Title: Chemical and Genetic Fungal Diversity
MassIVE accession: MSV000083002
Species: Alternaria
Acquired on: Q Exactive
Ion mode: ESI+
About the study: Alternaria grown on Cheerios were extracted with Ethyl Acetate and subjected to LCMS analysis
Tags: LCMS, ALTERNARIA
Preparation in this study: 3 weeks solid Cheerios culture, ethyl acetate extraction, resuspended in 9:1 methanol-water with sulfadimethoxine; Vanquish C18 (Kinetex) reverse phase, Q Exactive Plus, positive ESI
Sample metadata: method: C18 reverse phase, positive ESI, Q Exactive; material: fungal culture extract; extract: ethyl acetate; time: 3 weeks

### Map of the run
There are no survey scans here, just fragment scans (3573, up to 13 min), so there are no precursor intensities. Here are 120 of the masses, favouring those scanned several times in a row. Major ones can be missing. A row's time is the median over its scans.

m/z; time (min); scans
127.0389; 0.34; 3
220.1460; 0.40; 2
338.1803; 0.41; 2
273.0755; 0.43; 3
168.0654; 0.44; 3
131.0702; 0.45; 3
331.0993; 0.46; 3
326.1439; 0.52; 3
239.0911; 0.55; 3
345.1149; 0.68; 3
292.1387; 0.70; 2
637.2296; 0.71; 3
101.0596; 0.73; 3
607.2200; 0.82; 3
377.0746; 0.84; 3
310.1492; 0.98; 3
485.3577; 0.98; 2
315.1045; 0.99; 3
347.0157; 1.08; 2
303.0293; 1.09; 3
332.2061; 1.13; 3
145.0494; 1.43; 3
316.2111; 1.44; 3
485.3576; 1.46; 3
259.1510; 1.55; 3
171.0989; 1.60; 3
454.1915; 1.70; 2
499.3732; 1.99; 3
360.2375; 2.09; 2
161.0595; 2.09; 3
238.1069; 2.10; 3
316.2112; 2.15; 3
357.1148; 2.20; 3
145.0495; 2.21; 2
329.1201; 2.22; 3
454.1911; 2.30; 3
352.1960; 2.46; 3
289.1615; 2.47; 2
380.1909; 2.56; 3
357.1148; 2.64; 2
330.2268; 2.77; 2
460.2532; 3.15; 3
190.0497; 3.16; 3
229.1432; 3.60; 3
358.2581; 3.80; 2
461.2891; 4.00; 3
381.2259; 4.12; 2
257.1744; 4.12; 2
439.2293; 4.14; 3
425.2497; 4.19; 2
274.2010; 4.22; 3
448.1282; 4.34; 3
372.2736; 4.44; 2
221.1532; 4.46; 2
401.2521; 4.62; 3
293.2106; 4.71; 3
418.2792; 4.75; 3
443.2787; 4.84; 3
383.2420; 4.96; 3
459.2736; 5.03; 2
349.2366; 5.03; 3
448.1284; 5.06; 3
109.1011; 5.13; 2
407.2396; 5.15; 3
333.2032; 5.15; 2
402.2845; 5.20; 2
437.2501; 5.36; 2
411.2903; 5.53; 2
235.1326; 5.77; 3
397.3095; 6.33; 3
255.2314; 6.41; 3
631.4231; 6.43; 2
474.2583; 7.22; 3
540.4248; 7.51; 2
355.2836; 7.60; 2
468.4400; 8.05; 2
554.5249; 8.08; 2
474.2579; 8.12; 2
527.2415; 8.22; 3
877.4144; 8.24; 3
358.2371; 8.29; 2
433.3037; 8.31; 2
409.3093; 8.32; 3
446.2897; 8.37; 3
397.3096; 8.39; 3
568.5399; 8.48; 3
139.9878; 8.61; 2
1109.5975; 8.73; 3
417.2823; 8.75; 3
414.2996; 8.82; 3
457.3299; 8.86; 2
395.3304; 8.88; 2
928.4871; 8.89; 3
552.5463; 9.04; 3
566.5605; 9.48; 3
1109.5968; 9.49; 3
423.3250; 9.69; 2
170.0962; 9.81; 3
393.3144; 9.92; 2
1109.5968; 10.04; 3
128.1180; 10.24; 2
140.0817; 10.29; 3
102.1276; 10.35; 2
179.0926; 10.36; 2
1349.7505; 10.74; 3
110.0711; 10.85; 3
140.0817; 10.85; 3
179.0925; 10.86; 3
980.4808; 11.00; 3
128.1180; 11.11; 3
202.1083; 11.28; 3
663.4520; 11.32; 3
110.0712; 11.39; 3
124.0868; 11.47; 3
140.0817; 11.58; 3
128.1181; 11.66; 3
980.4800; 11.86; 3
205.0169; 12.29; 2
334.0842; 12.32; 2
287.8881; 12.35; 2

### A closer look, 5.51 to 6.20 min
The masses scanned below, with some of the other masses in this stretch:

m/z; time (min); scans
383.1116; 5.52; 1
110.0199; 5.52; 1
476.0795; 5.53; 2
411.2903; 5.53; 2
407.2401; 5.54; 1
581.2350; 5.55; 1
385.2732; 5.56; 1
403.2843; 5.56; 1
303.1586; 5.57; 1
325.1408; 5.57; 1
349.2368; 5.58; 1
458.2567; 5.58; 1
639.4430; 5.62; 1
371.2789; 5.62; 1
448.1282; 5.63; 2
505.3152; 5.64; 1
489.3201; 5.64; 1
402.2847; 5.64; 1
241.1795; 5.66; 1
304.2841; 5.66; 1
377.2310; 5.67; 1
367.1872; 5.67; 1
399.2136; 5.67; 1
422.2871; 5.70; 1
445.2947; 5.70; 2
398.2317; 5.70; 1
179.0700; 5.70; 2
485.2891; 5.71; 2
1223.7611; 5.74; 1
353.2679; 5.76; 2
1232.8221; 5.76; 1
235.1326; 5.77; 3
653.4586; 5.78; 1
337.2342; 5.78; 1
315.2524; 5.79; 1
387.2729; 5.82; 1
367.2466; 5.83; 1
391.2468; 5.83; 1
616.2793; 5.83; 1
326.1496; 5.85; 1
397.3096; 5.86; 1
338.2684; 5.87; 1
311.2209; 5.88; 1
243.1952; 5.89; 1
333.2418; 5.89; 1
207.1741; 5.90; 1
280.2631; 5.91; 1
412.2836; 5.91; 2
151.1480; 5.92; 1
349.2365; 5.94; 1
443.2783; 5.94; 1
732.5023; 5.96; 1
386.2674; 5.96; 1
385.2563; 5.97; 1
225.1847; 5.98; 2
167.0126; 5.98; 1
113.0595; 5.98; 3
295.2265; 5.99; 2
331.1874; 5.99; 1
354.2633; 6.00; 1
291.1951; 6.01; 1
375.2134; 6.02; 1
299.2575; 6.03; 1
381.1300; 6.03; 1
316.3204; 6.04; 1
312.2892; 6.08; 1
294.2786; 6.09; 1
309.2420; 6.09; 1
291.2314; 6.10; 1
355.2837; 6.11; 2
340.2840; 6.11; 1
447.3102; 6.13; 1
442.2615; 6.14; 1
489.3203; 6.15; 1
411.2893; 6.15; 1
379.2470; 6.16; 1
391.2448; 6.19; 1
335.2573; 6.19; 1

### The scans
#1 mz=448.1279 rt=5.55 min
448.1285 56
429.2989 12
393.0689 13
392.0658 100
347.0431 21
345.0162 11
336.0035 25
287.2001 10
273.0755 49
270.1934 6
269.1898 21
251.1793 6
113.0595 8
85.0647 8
Reads as metal adduct ion. (p = 0.50)

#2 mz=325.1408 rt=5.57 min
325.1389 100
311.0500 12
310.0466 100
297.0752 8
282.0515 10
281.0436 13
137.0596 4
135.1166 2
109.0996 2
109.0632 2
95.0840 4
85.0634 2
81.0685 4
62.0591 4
Ion formula C18H22NaO4+; adduct and structure open. Another ion of the same compound would help confirm this.

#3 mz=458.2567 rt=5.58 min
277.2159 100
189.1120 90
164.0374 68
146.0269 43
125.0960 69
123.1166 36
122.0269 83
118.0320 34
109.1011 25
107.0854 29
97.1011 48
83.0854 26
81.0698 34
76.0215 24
Likely formula C23H39NO6S ([M+H]+, ion C23H40NO6S+). (p = 0.89). Class: Carboxylic acids and derivatives.
Peak formulas, by exact mass: 76.0215 C2H6NS+ | 81.0698 C6H9+ | 83.0854 C6H11+ | 97.1011 C7H13+ | 107.0854 C8H11+ | 109.1011 C8H13+ | 118.0320 C4H8NOS+ | 122.0269 C3H8NO2S+ | 123.1166 C9H15+ | 125.0960 C8H13O+ | 146.0269 C5H8NO2S+ | 164.0374 C5H10NO3S+ | 189.1120 C9H17O4+ | 277.2159 C18H29O2+ (loss of C5H11NO4S)
Ranked candidates for C23H39NO6S [M+H]+: CCCCCC=CC(CC(=O)CCCCCCCC(=O)O)SCC(NC(C)=O)C(=O)O (in silico), p=13% | other, p=87%

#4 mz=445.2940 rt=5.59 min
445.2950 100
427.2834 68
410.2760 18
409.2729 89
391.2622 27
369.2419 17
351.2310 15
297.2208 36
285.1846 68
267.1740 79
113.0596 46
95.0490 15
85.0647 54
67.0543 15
Ion formula C27H41O5+; adduct and structure open. (p = 1.00).
Peak formulas, by exact mass: 67.0543 C5H7+ | 85.0647 C5H9O+ | 95.0490 C6H7O+ | 113.0596 C6H9O2+ | 267.1740 C19H23O+ (loss of C8H18O4) | 285.1846 C19H25O2+ (loss of C8H16O3) | 297.2208 C21H29O+ (loss of C6H12O4) | 351.2310 C24H31O2+ | 369.2419 C24H33O3+ (loss of C3H8O2) | 391.2622 C27H35O2+ (loss of 3 H2O) | 409.2729 C27H37O3+ (loss of 2 H2O) | 427.2834 C27H39O4+ (loss of H2O) | 445.2950 C27H41O5+ precursor

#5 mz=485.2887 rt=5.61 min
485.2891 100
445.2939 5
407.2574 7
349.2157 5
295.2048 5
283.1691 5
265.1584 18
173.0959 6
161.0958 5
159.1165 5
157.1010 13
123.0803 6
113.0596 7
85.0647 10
Ion formula C29H41O6+; adduct and structure open. (p = 0.98).
Peak formulas, by exact mass: 85.0647 C5H9O+ | 113.0596 C6H9O2+ | 123.0803 C8H11O+ | 157.1010 C12H13+ | 159.1165 C12H15+ | 161.0958 C11H13O+ | 173.0959 C12H13O+ | 265.1584 C19H21O+ | 283.1691 C19H23O2+ | 295.2048 C21H27O+ (loss of C8H14O5) | 349.2157 C24H29O2+ (loss of C5H12O4) | 407.2574 C27H35O3+ (loss of C2H6O3) | 485.2891 C29H41O6+ precursor

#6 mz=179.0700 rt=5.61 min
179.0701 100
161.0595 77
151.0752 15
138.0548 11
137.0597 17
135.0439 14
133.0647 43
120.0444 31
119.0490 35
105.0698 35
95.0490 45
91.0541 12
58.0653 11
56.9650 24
Likely formula C10H10O3 ([M+H]+, ion C10H11O3+). (p = 0.89).
Peak formulas, by exact mass: 91.0541 C7H7+ (loss of C3H4O3) | 95.0490 C6H7O+ (loss of C4H4O2) | 105.0698 C8H9+ (loss of C2H2O3) | 119.0490 C8H7O+ (loss of C2H4O2) | 133.0647 C9H9O+ (loss of CH2O2) | 135.0439 C8H7O2+ (loss of C2H4O) | 137.0597 C8H9O2+ (loss of C2H2O) | 151.0752 C9H11O2+ (loss of CO) | 161.0595 C10H9O2+ (loss of H2O) | 179.0701 C10H11O3+ precursor

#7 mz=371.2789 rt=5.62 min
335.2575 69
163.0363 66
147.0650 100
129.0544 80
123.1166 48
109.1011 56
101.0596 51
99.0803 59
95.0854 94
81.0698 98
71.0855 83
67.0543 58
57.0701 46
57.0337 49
Likely formula C21H38O5 ([M+H]+, ion C21H39O5+). (p = 0.80).
Peak formulas, by exact mass: 57.0337 C3H5O+ | 57.0701 C4H9+ | 67.0543 C5H7+ | 71.0855 C5H11+ | 81.0698 C6H9+ | 95.0854 C7H11+ | 99.0803 C6H11O+ | 101.0596 C5H9O2+ | 109.1011 C8H13+ | 123.1166 C9H15+ | 129.0544 C6H9O3+ | 147.0650 C6H11O4+ | 335.2575 C21H35O3+ (loss of 2 H2O)

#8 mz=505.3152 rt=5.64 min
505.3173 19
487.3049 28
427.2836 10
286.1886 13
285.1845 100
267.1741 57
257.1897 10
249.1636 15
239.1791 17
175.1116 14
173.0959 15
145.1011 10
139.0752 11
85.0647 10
Ion formula C29H45O7+; adduct and structure open. (p = 1.00).
Peak formulas, by exact mass: 85.0647 C5H9O+ | 139.0752 C8H11O2+ | 145.1011 C11H13+ | 173.0959 C12H13O+ | 175.1116 C12H15O+ | 239.1791 C18H23+ | 249.1636 C19H21+ | 257.1897 C18H25O+ | 267.1741 C19H23O+ | 285.1845 C19H25O2+ | 427.2836 C27H39O4+ (loss of C2H6O3) | 487.3049 C29H43O6+ (loss of H2O) | 505.3173 C29H45O7+ precursor

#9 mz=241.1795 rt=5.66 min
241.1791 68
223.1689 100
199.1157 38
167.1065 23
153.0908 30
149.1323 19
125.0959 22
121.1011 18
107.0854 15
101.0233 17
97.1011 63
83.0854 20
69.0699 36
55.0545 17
Likely formula C14H24O3 ([M+H]+, ion C14H25O3+). (p = 0.96).
Peak formulas, by exact mass: 55.0545 C4H7+ (loss of C10H18O3) | 69.0699 C5H9+ (loss of C9H16O3) | 83.0854 C6H11+ (loss of C8H14O3) | 97.1011 C7H13+ (loss of C7H12O3) | 101.0233 C4H5O3+ (loss of C10H20) | 107.0854 C8H11+ (loss of C6H14O3) | 125.0959 C8H13O+ (loss of C6H12O2) | 149.1323 C11H17+ (loss of C3H8O3) | 153.0908 C9H13O2+ (loss of C5H12O) | 167.1065 C10H15O2+ (loss of C4H10O) | 223.1689 C14H23O2+ (loss of H2O) | 241.1791 C14H25O3+ precursor

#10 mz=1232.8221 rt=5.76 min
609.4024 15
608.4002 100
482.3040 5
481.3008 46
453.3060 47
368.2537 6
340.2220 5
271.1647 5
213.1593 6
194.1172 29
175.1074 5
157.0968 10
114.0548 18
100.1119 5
Likely formula C31H53N5O7 ([2M+NH4]+, ion C62H110N11O14+). Another ion of the same compound would help confirm this. (p = 0.92).
Peak formulas, by exact mass: 100.1119 C6H14N+ | 114.0548 C5H8NO2+ | 157.0968 C7H13N2O2+ | 175.1074 C7H15N2O3+ | 194.1172 C11H16NO2+ | 213.1593 C11H21N2O2+ | 271.1647 C13H23N2O4+ | 340.2220 C17H30N3O4+ | 368.2537 C19H34N3O4+

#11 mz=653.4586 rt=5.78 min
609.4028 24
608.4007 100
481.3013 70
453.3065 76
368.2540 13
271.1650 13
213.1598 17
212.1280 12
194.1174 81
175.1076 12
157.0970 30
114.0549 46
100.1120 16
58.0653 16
Tentative composition C33H61N6O7+. (p = 0.55).
Peak formulas, by exact mass: 58.0653 C3H8N+ | 100.1120 C6H14N+ | 114.0549 C5H8NO2+ | 157.0970 C7H13N2O2+ | 175.1076 C7H15N2O3+ | 194.1174 C11H16NO2+ | 212.1280 C11H18NO3+ | 213.1598 C11H21N2O2+ | 271.1650 C13H23N2O4+ | 368.2540 C19H34N3O4+ | 453.3065 C23H41N4O5+ | 481.3013 C24H41N4O6+ (loss of C9H20N2O) | 608.4007 C31H54N5O7+ (loss of C2H7N)

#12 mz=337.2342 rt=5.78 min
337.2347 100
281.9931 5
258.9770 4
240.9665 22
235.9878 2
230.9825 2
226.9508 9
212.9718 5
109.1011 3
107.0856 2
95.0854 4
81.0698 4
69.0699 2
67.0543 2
Tentative composition C18H34NaO4+.

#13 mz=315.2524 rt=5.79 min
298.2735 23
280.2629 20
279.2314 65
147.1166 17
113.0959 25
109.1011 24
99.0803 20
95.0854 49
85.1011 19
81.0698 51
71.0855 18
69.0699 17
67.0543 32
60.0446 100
Ion formula C18H35O4+; adduct and structure open. (p = 1.00).
Peak formulas, by exact mass: 67.0543 C5H7+ | 69.0699 C5H9+ | 71.0855 C5H11+ | 81.0698 C6H9+ | 85.1011 C6H13+ | 95.0854 C7H11+ | 99.0803 C6H11O+ | 109.1011 C8H13+ | 113.0959 C7H13O+ | 147.1166 C11H15+ | 279.2314 C18H31O2+ (loss of 2 H2O)

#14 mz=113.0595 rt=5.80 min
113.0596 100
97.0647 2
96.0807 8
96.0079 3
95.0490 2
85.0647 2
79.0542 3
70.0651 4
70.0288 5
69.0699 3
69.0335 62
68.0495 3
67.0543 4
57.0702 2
Tentatively (Hydroxyethyl)methacrylate, C=C(C)C(=O)OCCO (C6H10O3, [M+H-H2O]+). (p = 0.67).
Peak formulas, by exact mass: 67.0543 C5H7+ (loss of CH2O2) | 69.0335 C4H5O+ (loss of C2H4O) | 69.0699 C5H9+ (loss of CO2) | 113.0596 C6H9O2+ precursor
Ranked candidates for C6H10O3 [M+H-H2O]+: (Hydroxyethyl)methacrylate, C=C(C)C(=O)OCCO, p=67% | other, p=33%

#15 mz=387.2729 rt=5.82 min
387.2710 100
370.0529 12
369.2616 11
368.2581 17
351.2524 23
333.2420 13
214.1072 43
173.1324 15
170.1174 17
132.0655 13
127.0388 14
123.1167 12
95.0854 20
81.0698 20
Losses from the precursor: H2O to 369.2616, 2 H2O to 351.2524, 3 H2O to 333.2420. Low-mass fragments fit 173.1324 C13H17+, 170.1174 C9H16NO2+, 132.0655 C5H10NO3+, 127.0388 C6H7O3+, 123.1167 C9H15+, 95.0854 C7H11+, 81.0698 C6H9+.

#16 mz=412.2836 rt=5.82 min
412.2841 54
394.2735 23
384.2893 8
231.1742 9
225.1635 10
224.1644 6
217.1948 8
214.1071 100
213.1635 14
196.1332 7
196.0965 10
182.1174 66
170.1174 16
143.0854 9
Ion formula C26H38NO3+; adduct and structure open. (p = 0.99).
Peak formulas, by exact mass: 143.0854 C11H11+ | 170.1174 C9H16NO2+ | 182.1174 C10H16NO2+ | 196.0965 C10H14NO3+ | 196.1332 C11H18NO2+ | 213.1635 C16H21+ (loss of C10H17NO3) | 217.1948 C16H25+ (loss of C10H13NO3) | 224.1644 C13H22NO2+ (loss of C13H16O) | 225.1635 C17H21+ (loss of C9H17NO3) | 231.1742 C16H23O+ (loss of C10H15NO2) | 384.2893 C25H38NO2+ (loss of CO) | 394.2735 C26H36NO2+ (loss of H2O) | 412.2841 C26H38NO3+ precursor

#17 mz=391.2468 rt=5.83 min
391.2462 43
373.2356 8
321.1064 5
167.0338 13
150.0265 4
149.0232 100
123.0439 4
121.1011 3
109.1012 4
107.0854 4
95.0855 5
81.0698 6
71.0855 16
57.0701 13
Ion formula C23H35O5+; adduct and structure open. A better scan would help confirm this. (p = 0.96).
Peak formulas, by exact mass: 57.0701 C4H9+ | 71.0855 C5H11+ | 81.0698 C6H9+ | 95.0855 C7H11+ | 107.0854 C8H11+ | 109.1012 C8H13+ | 149.0232 C8H5O3+ | 167.0338 C8H7O4+ | 373.2356 C23H33O4+ (loss of H2O) | 391.2462 C23H35O5+ precursor

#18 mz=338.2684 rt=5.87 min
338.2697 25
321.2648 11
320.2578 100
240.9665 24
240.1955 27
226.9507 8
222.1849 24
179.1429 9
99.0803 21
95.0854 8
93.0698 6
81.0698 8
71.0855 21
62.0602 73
Likely the lipid NAE 18:3;O (C20H35NO3, [M+H]+). (p = 0.82).
Peak formulas, by exact mass: 62.0602 C2H8NO+ | 71.0855 C5H11+ | 81.0698 C6H9+ | 93.0698 C7H9+ | 95.0854 C7H11+ | 99.0803 C6H11O+ | 179.1429 C12H19O+ (loss of C8H17NO2) | 222.1849 C14H24NO+ (loss of C6H12O2) | 240.1955 C14H26NO2+ (loss of C6H10O) | 320.2578 C20H34NO2+ (loss of H2O) | 321.2648 C20H35NO2+• | 338.2697 C20H36NO3+ precursor

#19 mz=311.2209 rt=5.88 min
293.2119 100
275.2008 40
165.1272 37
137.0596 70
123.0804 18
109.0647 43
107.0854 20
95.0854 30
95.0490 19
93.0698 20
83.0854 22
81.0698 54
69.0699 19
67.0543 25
Likely formula C18H30O4 ([M+H]+, ion C18H31O4+). (p = 0.84).
Peak formulas, by exact mass: 67.0543 C5H7+ | 69.0699 C5H9+ | 81.0698 C6H9+ | 83.0854 C6H11+ | 93.0698 C7H9+ | 95.0490 C6H7O+ | 95.0854 C7H11+ | 107.0854 C8H11+ | 109.0647 C7H9O+ | 123.0804 C8H11O+ (loss of C10H20O3) | 137.0596 C8H9O2+ (loss of C10H22O2) | 165.1272 C11H17O+ (loss of C7H14O3) | 275.2008 C18H27O2+ (loss of 2 H2O)

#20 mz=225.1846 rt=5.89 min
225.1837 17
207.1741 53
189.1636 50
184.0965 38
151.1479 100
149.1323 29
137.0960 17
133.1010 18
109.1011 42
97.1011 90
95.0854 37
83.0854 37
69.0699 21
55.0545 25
Ion formula C14H25O2+; adduct and structure open. A better scan would help confirm this. (p = 0.98).
Peak formulas, by exact mass: 55.0545 C4H7+ (loss of C10H18O2) | 69.0699 C5H9+ (loss of C9H16O2) | 83.0854 C6H11+ (loss of C8H14O2) | 95.0854 C7H11+ (loss of C7H14O2) | 97.1011 C7H13+ (loss of C7H12O2) | 109.1011 C8H13+ (loss of C6H12O2) | 137.0960 C9H13O+ (loss of C5H12O) | 149.1323 C11H17+ (loss of C3H8O2) | 151.1479 C11H19+ (loss of C3H6O2) | 189.1636 C14H21+ (loss of 2 H2O) | 207.1741 C14H23O+ (loss of H2O) | 225.1837 C14H25O2+ precursor

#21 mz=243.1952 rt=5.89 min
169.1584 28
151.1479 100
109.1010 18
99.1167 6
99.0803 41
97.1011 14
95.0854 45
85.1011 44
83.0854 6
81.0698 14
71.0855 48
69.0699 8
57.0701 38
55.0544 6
Ion formula C14H27O3+; adduct and structure open. (p = 0.99).
Peak formulas, by exact mass: 55.0544 C4H7+ (loss of C10H20O3) | 57.0701 C4H9+ (loss of C10H18O3) | 69.0699 C5H9+ (loss of C9H18O3) | 71.0855 C5H11+ (loss of C9H16O3) | 81.0698 C6H9+ (loss of C8H18O3) | 83.0854 C6H11+ (loss of C8H16O3) | 85.1011 C6H13+ (loss of C8H14O3) | 95.0854 C7H11+ (loss of C7H16O3) | 97.1011 C7H13+ (loss of C7H14O3) | 99.0803 C6H11O+ (loss of C8H16O2) | 99.1167 C7H15+ (loss of C7H12O3) | 109.1010 C8H13+ (loss of C6H14O3) | 151.1479 C11H19+ (loss of C3H8O3) | 169.1584 C11H21O+ (loss of C3H6O2)

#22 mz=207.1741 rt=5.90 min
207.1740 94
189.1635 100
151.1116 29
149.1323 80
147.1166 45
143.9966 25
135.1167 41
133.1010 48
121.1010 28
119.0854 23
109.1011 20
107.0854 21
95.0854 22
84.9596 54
Ion formula C14H23O+; adduct and structure open. (p = 1.00).
Peak formulas, by exact mass: 95.0854 C7H11+ (loss of C7H12O) | 107.0854 C8H11+ (loss of C6H12O) | 109.1011 C8H13+ (loss of C6H10O) | 119.0854 C9H11+ (loss of C5H12O) | 133.1010 C10H13+ (loss of C4H10O) | 135.1167 C10H15+ (loss of C4H8O) | 147.1166 C11H15+ (loss of C3H8O) | 149.1323 C11H17+ (loss of C3H6O) | 151.1116 C10H15O+ (loss of C4H8) | 189.1635 C14H21+ (loss of H2O) | 207.1740 C14H23O+ precursor

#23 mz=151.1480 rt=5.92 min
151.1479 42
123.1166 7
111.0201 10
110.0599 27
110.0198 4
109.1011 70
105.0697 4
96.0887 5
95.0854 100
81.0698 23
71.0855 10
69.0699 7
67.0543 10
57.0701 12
Ion formula C11H19+; adduct and structure open. (p = 1.00).
Peak formulas, by exact mass: 57.0701 C4H9+ (loss of C7H10) | 67.0543 C5H7+ (loss of C6H12) | 69.0699 C5H9+ (loss of C6H10) | 71.0855 C5H11+ (loss of C6H8) | 81.0698 C6H9+ (loss of C5H10) | 95.0854 C7H11+ (loss of C4H8) | 109.1011 C8H13+ (loss of C3H6) | 123.1166 C9H15+ (loss of C2H4) | 151.1479 C11H19+ precursor

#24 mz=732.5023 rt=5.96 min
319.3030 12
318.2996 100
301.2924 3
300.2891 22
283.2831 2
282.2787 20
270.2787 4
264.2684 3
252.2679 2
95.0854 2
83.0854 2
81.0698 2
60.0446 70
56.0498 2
Formula candidates: C42H70NO9+, score 0.60. Top candidate: [M+H]+ of C42H69NO9. Under C42H70NO9+: assigned product ions: 318.2996 C18H40NO3+, 300.2891 C18H38NO2+, 282.2787 C18H36NO+, 60.0446 C2H6NO+.

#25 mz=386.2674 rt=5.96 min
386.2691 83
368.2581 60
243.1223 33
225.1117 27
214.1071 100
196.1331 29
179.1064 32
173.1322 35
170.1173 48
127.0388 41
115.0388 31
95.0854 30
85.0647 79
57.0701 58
Likely formula C24H35NO3 ([M+H]+, ion C24H36NO3+). A better scan would help confirm this. (p = 0.82).
Peak formulas, by exact mass: 57.0701 C4H9+ | 85.0647 C5H9O+ | 95.0854 C7H11+ | 115.0388 C5H7O3+ | 127.0388 C6H7O3+ | 170.1173 C9H16NO2+ | 173.1322 C13H17+ | 179.1064 C11H15O2+ | 196.1331 C11H18NO2+ (loss of C13H18O) | 368.2581 C24H34NO2+ (loss of H2O) | 386.2691 C24H36NO3+ precursor

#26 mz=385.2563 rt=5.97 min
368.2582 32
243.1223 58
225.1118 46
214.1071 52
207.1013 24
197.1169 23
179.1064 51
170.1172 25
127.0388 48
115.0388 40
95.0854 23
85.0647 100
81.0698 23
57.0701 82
Tentative composition C21H37O6+. Another ion of the same compound would help confirm this. (p = 0.53).
Peak formulas, by exact mass: 57.0701 C4H9+ | 81.0698 C6H9+ | 85.0647 C5H9O+ | 95.0854 C7H11+ | 115.0388 C5H7O3+ | 127.0388 C6H7O3+ | 179.1064 C11H15O2+ | 197.1169 C11H17O3+ (loss of C10H20O3) | 207.1013 C12H15O3+ | 225.1118 C12H17O4+ (loss of C9H20O2) | 243.1223 C12H19O5+ (loss of C9H18O)

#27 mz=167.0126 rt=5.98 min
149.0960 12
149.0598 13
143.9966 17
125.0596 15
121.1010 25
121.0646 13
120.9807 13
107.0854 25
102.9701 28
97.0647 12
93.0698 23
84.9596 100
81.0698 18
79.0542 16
Tentative composition C11H3O2+. Possibly formed in the source.

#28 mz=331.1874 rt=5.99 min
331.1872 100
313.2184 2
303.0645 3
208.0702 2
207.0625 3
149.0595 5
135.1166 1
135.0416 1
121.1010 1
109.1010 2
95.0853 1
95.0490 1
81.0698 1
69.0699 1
Tentative composition C18H28NaO4+. (p = 0.70).
Peak formulas, by exact mass: 69.0699 C5H9+ | 81.0698 C6H9+ | 95.0490 C6H7O+ | 95.0853 C7H11+ | 109.1010 C8H13+ | 135.0416 C6H8NaO2+ (loss of C12H20O2) | 135.1166 C10H15+ (loss of C8H13NaO4) | 149.0595 C9H9O2+ (loss of C9H19NaO2) | 207.0625 C9H12NaO4+ (loss of C9H16) | 331.1872 C18H28NaO4+ precursor
Ranked candidates for C18H28O4 [M+Na]+: 5-O-Methylembelin, CCCCCCCCCCCC1=C(O)C(=O)C=C(OC)C1=O, p=22% | other, p=78%

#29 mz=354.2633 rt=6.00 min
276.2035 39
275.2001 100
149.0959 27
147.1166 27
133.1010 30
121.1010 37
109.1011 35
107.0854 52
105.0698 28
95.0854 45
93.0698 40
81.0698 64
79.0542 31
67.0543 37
Likely formula C20H32O4 ([M+NH4]+, ion C20H36NO4+). (p = 0.85).
Peak formulas, by exact mass: 67.0543 C5H7+ | 79.0542 C6H7+ | 81.0698 C6H9+ | 93.0698 C7H9+ | 95.0854 C7H11+ | 105.0698 C8H9+ | 107.0854 C8H11+ | 109.1011 C8H13+ | 133.1010 C10H13+ | 147.1166 C11H15+ | 149.0959 C10H13O+ | 275.2001 C18H27O2+
Ranked candidates for C20H32O4 [M+NH4]+: Prostaglandin A1, CCCCCC(O)C=CC1C=CC(=O)C1CCCCCCC(=O)O, p=18% | other, p=82%

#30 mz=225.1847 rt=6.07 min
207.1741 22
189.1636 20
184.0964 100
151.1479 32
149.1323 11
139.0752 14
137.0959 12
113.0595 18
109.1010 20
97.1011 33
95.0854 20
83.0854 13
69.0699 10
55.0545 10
Ion formula C14H25O2+; adduct and structure open. (p = 1.00).
Peak formulas, by exact mass: 55.0545 C4H7+ (loss of C10H18O2) | 69.0699 C5H9+ (loss of C9H16O2) | 83.0854 C6H11+ (loss of C8H14O2) | 95.0854 C7H11+ (loss of C7H14O2) | 97.1011 C7H13+ (loss of C7H12O2) | 109.1010 C8H13+ (loss of C6H12O2) | 113.0595 C6H9O2+ (loss of C8H16) | 137.0959 C9H13O+ (loss of C5H12O) | 139.0752 C8H11O2+ (loss of C6H14) | 149.1323 C11H17+ (loss of C3H8O2) | 151.1479 C11H19+ (loss of C3H6O2) | 189.1636 C14H21+ (loss of 2 H2O) | 207.1741 C14H23O+ (loss of H2O)

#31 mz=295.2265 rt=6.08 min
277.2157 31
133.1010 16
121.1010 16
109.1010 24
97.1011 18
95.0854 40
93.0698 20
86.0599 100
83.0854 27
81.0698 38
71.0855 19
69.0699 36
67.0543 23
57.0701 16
Ion formula C18H31O3+; adduct and structure open. (p = 1.00).
Peak formulas, by exact mass: 57.0701 C4H9+ | 67.0543 C5H7+ | 69.0699 C5H9+ | 71.0855 C5H11+ | 81.0698 C6H9+ | 83.0854 C6H11+ | 93.0698 C7H9+ | 95.0854 C7H11+ | 97.1011 C7H13+ (loss of C11H18O3) | 109.1010 C8H13+ (loss of C10H18O3) | 133.1010 C10H13+ (loss of C8H18O3) | 277.2157 C18H29O2+ (loss of H2O)

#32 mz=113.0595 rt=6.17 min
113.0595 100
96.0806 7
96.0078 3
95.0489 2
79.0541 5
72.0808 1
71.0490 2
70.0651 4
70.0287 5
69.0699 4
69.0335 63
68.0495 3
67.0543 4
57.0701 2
Tentatively (Hydroxyethyl)methacrylate, C=C(C)C(=O)OCCO (C6H10O3, [M+H-H2O]+). (p = 0.67).
Peak formulas, by exact mass: 67.0543 C5H7+ (loss of CH2O2) | 69.0335 C4H5O+ (loss of C2H4O) | 69.0699 C5H9+ (loss of CO2) | 113.0595 C6H9O2+ precursor
Ranked candidates for C6H10O3 [M+H-H2O]+: (Hydroxyethyl)methacrylate, C=C(C)C(=O)OCCO, p=67% | other, p=33%

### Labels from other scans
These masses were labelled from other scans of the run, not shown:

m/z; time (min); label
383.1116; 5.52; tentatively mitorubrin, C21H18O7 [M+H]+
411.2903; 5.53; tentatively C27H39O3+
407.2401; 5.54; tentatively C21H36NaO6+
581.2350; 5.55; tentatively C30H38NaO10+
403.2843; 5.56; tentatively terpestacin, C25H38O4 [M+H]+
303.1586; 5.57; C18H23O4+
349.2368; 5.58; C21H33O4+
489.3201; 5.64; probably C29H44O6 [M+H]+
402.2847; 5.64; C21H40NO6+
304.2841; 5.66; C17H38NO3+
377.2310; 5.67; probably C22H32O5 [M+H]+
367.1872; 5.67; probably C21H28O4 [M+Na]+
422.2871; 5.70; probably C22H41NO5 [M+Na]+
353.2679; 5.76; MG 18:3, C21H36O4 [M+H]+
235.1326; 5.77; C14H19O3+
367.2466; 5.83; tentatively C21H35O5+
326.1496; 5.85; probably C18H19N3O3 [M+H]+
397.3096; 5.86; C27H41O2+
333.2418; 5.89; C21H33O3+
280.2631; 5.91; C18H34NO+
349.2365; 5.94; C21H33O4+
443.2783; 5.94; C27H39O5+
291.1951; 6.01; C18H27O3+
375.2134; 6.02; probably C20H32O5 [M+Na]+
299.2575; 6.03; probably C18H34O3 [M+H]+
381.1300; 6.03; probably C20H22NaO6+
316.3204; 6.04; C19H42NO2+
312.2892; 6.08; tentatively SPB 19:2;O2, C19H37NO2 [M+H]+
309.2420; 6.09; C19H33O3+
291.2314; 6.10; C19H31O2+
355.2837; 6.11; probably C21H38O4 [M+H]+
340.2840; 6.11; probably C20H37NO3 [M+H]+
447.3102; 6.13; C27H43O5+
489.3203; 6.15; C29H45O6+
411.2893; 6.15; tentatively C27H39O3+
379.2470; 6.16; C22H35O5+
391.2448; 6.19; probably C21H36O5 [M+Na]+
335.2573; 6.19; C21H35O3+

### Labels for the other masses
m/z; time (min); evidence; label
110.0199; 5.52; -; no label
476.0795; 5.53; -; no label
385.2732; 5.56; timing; probably [M+H-H2O]+ of the molecule that gives 403.2843 (tentatively terpestacin)
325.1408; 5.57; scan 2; probably C18H22NaO4+
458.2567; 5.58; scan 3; probably C23H39NO6S [M+H]+
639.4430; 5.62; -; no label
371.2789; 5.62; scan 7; probably C21H38O5 [M+H]+
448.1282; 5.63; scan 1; probably a metal adduct ion
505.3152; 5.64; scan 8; C29H45O7+
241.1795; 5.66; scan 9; probably C14H24O3 [M+H]+
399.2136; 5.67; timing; probably [M+Na]+ of the molecule that gives 377.2310 (C22H32O5)
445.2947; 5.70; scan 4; C27H41O5+
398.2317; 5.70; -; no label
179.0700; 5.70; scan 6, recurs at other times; probably C10H10O3 [M+H]+ (perhaps background, or a peak's tail)
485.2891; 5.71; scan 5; C29H41O6+
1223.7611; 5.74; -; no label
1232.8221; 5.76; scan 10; probably C31H53N5O7 [2M+NH4]+
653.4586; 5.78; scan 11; tentatively C33H61N6O7+
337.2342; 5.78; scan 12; tentatively C18H34NaO4+
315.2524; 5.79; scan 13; C18H35O4+
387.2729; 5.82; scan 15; no label
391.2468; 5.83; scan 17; probably C23H35O5+
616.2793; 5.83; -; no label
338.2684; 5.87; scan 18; likely NAE 18:3;O, C20H35NO3 [M+H]+
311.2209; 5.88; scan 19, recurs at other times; probably C18H30O4 [M+H]+ (perhaps background, or a peak's tail)
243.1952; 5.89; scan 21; C14H27O3+
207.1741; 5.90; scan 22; C14H23O+
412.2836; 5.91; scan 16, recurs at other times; C26H38NO3+ (perhaps background, or a peak's tail)
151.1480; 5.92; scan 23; C11H19+
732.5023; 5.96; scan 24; no label
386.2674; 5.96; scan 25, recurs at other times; probably C24H35NO3 [M+H]+ (perhaps background, or a peak's tail)
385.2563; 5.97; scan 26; tentatively C21H37O6+
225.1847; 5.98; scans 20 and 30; probably C14H25O2+
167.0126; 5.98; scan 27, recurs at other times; tentatively C11H3O2+ (perhaps background, or a peak's tail)
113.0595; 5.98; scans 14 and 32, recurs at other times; tentatively (Hydroxyethyl)methacrylate, C6H10O3 [M+H-H2O]+, usually a lab contaminant (perhaps background, or a peak's tail)
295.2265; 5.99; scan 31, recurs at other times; C18H31O3+ (perhaps background, or a peak's tail)
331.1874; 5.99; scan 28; tentatively C18H28NaO4+
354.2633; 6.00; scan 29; probably C20H32O4 [M+NH4]+
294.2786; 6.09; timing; probably [M+H-H2O]+ of the molecule that gives 312.2892 (tentatively SPB 19:2;O2)
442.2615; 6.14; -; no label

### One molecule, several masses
- At 5.56 min, 2 masses probably come from one molecule, tentatively terpestacin (C25H38O4): 403.2843 [M+H]+ and 385.2732 [M+H-H2O]+.
- At 5.67 min, 2 masses probably come from one molecule, C22H32O5: 377.2310 [M+H]+ and 399.2136 [M+Na]+.
- At 6.08 min, 2 masses probably come from one molecule, tentatively SPB 19:2;O2 (C19H37NO2): 312.2892 [M+H]+ and 294.2786 [M+H-H2O]+.